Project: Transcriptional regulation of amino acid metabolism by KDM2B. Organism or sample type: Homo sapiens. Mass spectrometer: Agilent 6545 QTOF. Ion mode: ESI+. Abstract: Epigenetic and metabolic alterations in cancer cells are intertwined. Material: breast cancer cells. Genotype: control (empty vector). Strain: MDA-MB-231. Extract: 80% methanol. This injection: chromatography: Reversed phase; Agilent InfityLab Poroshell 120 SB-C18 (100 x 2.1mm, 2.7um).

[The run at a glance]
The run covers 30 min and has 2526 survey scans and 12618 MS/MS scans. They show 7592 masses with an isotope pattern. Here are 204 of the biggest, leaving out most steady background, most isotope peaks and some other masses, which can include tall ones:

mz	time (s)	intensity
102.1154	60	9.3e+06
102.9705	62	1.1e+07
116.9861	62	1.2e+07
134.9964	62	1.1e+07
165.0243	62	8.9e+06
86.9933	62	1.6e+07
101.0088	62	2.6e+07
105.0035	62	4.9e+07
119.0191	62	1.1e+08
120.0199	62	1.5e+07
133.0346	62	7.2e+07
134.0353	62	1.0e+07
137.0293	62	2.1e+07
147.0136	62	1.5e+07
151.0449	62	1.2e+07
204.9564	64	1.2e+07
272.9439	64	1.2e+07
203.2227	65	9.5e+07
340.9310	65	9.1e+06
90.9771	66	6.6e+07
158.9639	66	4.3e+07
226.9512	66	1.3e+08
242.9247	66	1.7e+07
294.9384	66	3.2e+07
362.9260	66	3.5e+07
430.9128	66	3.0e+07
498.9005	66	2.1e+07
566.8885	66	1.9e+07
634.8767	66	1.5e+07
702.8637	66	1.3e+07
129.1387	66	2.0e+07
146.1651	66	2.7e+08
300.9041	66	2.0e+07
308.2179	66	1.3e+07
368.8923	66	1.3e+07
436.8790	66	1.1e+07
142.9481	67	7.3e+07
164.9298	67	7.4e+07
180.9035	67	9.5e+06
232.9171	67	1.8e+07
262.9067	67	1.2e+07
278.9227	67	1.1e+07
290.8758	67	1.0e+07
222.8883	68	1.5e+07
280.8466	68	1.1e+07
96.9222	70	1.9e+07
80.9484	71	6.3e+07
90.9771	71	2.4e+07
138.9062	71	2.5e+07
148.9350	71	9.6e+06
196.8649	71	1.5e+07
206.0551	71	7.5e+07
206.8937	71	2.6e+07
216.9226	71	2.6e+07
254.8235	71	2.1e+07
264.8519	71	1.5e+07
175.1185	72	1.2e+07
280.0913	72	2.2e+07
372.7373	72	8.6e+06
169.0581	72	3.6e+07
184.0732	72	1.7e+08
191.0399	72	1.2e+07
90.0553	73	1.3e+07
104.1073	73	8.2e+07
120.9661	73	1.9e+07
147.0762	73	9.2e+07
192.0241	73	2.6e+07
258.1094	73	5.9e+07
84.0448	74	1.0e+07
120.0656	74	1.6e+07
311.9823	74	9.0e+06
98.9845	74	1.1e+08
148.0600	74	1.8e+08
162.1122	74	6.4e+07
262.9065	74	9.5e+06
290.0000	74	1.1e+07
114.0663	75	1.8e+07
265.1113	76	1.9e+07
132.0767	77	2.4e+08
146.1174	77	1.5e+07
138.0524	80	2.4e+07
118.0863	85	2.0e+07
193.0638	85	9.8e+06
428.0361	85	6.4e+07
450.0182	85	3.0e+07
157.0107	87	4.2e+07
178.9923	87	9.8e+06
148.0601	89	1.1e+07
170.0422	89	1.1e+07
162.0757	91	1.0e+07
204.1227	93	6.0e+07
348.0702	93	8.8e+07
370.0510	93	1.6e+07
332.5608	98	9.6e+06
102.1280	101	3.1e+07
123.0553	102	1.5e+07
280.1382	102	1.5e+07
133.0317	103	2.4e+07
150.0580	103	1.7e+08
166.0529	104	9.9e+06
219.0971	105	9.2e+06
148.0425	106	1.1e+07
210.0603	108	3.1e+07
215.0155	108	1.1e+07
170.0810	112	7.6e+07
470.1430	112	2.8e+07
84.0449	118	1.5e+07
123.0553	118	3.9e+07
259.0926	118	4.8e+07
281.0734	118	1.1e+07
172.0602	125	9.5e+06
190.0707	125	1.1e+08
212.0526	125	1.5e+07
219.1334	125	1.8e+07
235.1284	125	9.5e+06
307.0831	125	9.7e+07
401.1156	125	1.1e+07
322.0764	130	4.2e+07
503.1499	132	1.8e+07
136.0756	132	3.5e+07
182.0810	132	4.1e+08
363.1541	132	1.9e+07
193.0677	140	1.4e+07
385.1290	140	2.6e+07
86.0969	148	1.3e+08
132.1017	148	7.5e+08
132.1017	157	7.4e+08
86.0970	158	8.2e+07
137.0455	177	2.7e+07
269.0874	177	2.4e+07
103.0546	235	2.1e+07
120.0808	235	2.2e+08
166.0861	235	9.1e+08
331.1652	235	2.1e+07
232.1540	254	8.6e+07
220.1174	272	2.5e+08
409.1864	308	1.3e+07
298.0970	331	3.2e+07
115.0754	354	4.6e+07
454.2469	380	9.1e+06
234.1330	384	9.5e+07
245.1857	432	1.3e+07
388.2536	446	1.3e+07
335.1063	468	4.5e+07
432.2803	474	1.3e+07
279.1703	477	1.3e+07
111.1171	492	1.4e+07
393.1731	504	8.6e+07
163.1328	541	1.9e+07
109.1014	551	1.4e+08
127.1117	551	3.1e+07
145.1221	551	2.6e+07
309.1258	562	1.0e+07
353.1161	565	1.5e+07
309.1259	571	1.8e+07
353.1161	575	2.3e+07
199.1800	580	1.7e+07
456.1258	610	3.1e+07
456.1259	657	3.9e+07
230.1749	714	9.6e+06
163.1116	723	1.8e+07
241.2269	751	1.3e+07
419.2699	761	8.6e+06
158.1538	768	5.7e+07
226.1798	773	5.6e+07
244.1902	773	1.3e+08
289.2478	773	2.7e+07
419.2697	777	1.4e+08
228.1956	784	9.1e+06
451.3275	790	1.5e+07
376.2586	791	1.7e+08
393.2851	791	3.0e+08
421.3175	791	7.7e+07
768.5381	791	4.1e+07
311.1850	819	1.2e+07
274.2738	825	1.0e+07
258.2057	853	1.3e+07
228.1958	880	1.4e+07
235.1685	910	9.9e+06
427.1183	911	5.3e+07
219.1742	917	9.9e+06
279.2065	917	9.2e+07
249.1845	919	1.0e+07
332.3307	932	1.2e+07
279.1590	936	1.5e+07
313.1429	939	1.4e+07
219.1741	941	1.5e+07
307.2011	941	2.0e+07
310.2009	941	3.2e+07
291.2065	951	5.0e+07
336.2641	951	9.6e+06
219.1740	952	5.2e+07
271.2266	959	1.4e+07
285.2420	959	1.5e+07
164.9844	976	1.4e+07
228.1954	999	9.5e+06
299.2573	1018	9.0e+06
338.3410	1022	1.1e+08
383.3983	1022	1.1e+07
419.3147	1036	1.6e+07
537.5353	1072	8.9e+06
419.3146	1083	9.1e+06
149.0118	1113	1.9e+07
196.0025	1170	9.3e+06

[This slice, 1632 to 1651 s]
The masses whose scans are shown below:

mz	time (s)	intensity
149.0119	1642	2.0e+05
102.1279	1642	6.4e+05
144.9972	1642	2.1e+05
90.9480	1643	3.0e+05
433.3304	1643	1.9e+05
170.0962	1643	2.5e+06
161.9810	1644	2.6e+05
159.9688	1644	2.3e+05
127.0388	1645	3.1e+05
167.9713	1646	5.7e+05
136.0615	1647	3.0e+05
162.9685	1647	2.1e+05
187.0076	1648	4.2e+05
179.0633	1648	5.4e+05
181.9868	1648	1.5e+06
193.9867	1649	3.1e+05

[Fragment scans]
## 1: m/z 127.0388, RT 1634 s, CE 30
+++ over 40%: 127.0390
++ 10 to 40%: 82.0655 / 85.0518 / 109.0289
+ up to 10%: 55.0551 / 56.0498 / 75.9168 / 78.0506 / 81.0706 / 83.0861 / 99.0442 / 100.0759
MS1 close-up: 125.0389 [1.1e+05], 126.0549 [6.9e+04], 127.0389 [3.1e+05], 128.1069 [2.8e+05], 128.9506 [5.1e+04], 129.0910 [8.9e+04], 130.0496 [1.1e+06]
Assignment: Fragments: 109.0289 C6H5O2+, 99.0442 C5H7O2+, 55.0551 C4H7+. Tentative composition C6H7O3+.

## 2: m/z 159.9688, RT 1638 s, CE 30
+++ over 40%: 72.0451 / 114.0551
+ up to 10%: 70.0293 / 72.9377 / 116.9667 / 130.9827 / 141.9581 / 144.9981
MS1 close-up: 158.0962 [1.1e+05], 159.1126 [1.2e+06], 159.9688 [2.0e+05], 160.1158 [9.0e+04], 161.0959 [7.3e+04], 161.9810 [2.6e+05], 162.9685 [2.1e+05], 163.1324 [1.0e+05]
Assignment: Likely inorganic or metal-containing ion. This scan alone may not settle the call.

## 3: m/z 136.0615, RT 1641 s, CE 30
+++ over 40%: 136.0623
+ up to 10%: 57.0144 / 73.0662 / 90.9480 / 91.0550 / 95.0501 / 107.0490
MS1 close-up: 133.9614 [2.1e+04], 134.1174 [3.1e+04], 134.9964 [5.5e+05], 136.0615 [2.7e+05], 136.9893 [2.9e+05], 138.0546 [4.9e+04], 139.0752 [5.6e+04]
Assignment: Tentative composition C5H6N5+. May be an in-source fragment.

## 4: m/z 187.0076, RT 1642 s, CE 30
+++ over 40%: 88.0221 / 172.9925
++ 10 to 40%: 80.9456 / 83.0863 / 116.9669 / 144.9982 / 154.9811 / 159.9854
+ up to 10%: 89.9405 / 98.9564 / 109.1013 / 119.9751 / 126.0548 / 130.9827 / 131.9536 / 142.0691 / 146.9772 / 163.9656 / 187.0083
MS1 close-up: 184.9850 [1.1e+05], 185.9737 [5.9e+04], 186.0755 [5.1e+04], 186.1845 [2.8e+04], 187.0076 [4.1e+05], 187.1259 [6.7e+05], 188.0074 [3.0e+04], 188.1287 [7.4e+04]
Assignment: Unknown. The spectrum may be mixed.

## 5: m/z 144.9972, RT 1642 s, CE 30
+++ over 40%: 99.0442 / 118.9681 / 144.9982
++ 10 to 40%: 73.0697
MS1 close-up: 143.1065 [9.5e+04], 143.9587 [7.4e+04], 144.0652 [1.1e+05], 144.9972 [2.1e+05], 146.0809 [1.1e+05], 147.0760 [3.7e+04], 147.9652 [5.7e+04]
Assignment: Likely inorganic or metal-containing ion. This scan alone may not settle the call.

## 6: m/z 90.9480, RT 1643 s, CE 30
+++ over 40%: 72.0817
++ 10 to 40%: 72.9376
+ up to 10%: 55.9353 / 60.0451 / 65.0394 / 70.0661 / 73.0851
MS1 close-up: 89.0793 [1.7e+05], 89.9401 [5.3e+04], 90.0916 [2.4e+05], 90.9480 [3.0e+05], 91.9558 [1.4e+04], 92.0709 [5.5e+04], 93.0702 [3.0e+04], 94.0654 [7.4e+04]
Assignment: Mass differences fit H2O to 72.9376.

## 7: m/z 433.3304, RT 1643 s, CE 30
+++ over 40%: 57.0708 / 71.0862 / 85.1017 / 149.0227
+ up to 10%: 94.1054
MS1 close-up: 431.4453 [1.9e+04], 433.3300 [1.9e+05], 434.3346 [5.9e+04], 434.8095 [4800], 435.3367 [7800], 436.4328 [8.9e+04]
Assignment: Peaks explained: 85.1017 C6H13+, 71.0862 C5H11+, 57.0708 C4H9+. Ion C27H45O4+, likely [M+H]+ of C27H44O4; structure open. Class: Benzene and substituted derivatives.
Candidates for C27H44O4 [M+H]+, with the chance of each: 14% CC(C)CCCCCCCOC(=O)c1ccccc1C(=O)OCCCCCCC(C)C; 9% 2-O-decyl 1-O-nonyl benzene-1,2-dicarboxylate, CCCCCCCCCCOC(=O)c1ccccc1C(=O)OCCCCCCCCC; 77% something else

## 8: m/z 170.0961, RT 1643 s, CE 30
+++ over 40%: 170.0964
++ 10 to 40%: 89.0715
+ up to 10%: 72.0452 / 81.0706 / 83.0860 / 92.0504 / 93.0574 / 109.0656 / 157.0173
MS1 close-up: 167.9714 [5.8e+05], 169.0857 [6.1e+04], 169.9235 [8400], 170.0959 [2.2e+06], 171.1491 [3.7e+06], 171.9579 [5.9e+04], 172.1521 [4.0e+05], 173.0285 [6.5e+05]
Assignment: Assigned ions: 92.0504 C6H6N+, 81.0706 C6H9+. Composition C12H12N+; not identified further.

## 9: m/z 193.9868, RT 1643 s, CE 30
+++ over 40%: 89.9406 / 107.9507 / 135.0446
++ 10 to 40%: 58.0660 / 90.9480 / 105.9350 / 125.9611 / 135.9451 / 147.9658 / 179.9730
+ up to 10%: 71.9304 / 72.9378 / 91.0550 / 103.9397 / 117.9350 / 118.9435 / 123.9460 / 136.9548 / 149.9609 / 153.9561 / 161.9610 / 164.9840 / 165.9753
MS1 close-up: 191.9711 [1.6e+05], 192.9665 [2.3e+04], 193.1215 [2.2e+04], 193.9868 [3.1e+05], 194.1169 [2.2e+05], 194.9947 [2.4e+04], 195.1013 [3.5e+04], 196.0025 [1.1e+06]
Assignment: Likely inorganic or metal-containing ion.

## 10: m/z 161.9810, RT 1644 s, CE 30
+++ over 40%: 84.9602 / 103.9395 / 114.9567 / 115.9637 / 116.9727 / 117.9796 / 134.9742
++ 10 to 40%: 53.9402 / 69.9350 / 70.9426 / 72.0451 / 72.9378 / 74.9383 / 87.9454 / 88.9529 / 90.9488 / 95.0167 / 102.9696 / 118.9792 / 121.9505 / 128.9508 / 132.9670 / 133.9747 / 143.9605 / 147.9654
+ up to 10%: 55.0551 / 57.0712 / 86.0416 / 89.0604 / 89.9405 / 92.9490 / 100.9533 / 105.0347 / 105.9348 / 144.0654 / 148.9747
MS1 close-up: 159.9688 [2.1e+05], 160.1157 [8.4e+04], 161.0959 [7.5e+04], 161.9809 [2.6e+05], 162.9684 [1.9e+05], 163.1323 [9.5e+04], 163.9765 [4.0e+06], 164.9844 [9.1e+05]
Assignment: Likely inorganic or metal-containing ion.

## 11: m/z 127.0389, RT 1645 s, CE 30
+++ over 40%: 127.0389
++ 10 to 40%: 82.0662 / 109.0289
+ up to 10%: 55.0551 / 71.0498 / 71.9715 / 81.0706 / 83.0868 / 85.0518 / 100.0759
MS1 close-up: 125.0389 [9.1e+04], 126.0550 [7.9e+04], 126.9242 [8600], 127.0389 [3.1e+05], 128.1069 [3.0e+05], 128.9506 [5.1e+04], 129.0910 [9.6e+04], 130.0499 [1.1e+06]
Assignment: Assigned ions: 109.0289 C6H5O2+, 71.0498 C4H7O+, 55.0551 C4H7+. Tentative composition C6H7O3+.

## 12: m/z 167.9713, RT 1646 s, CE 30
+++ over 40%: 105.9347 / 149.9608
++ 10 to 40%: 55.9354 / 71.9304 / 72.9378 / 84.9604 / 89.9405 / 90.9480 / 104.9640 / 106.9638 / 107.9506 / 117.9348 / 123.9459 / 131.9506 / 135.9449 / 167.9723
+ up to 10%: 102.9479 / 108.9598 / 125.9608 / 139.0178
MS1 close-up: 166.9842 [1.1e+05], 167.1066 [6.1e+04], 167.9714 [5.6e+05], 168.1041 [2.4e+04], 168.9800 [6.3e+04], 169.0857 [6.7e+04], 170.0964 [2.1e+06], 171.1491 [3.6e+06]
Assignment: Likely inorganic or metal-containing ion.

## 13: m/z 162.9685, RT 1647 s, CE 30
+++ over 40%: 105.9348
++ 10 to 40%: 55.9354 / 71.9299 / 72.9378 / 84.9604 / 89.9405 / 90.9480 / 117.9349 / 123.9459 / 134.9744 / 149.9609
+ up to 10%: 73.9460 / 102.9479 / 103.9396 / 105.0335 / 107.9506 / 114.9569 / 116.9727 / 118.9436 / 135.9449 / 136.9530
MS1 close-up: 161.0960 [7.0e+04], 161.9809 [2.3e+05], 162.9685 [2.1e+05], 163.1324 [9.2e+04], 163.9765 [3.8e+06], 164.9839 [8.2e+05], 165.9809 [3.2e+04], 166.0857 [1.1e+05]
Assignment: Likely inorganic or metal-containing ion.

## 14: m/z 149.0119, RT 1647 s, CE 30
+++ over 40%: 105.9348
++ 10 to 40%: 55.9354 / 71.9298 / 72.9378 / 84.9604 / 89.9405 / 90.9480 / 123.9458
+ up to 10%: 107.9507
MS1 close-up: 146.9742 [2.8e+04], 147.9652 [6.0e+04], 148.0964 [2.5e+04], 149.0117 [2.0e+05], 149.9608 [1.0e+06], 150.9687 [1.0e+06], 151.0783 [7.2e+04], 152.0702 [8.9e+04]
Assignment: Likely inorganic or metal-containing ion.

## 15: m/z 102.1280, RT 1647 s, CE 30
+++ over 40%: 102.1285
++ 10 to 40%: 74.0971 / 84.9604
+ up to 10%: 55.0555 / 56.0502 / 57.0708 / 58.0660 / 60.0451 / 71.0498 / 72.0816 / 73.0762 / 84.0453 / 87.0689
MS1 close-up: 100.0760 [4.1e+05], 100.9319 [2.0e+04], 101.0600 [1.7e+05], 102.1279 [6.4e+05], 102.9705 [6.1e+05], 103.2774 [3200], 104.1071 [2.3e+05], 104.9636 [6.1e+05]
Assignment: Fragment formulas: 74.0971 C4H12N+, 72.0816 C4H10N+, 58.0660 C3H8N+, 57.0708 C4H9+. Tentative composition C6H16N+.

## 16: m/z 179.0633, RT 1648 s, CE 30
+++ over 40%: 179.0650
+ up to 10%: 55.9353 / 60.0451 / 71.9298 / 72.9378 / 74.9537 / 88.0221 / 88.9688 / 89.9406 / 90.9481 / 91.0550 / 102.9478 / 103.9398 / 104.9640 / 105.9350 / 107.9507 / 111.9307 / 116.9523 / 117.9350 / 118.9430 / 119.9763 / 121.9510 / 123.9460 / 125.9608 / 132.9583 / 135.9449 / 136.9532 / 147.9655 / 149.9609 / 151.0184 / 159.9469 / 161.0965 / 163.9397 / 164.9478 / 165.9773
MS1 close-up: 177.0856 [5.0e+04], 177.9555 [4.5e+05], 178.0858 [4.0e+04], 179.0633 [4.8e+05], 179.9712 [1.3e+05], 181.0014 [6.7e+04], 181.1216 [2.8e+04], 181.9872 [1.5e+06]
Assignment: Likely inorganic or metal-containing ion.

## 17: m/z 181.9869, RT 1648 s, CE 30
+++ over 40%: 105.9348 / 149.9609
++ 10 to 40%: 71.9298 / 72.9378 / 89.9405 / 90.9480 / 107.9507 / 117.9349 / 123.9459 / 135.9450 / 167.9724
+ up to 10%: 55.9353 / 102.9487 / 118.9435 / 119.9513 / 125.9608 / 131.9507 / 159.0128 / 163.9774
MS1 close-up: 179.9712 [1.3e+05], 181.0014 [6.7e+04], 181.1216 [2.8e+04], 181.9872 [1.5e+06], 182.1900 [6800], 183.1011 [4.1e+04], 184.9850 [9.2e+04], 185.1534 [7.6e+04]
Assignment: Likely inorganic or metal-containing ion.

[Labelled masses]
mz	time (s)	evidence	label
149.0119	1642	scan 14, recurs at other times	probably an inorganic or metal-containing ion (perhaps background, or a peak's tail)
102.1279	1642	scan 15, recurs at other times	tentatively C6H16N+ (perhaps background, or a peak's tail)
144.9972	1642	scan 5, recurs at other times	probably an inorganic or metal-containing ion (perhaps background, or a peak's tail)
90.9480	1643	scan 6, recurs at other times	unassigned (perhaps background, or a peak's tail)
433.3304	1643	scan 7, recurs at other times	probably C27H44O4 [M+H]+ (perhaps background, or a peak's tail)
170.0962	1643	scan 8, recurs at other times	probably C12H12N+ (perhaps background, or a peak's tail)
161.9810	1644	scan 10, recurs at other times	probably an inorganic or metal-containing ion (perhaps background, or a peak's tail)
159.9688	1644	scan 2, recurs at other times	probably an inorganic or metal-containing ion (perhaps background, or a peak's tail)
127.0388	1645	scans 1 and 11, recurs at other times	tentatively C6H7O3+ (perhaps background, or a peak's tail)
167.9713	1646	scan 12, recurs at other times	probably an inorganic or metal-containing ion (perhaps background, or a peak's tail)
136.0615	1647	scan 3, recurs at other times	tentatively C5H6N5+ (perhaps background, or a peak's tail)
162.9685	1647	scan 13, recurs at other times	probably an inorganic or metal-containing ion (perhaps background, or a peak's tail)
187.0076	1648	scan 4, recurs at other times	unassigned (perhaps background, or a peak's tail)
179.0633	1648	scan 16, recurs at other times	probably an inorganic or metal-containing ion (perhaps background, or a peak's tail)
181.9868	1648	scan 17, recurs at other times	probably an inorganic or metal-containing ion (perhaps background, or a peak's tail)
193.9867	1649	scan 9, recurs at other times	probably an inorganic or metal-containing ion (perhaps background, or a peak's tail)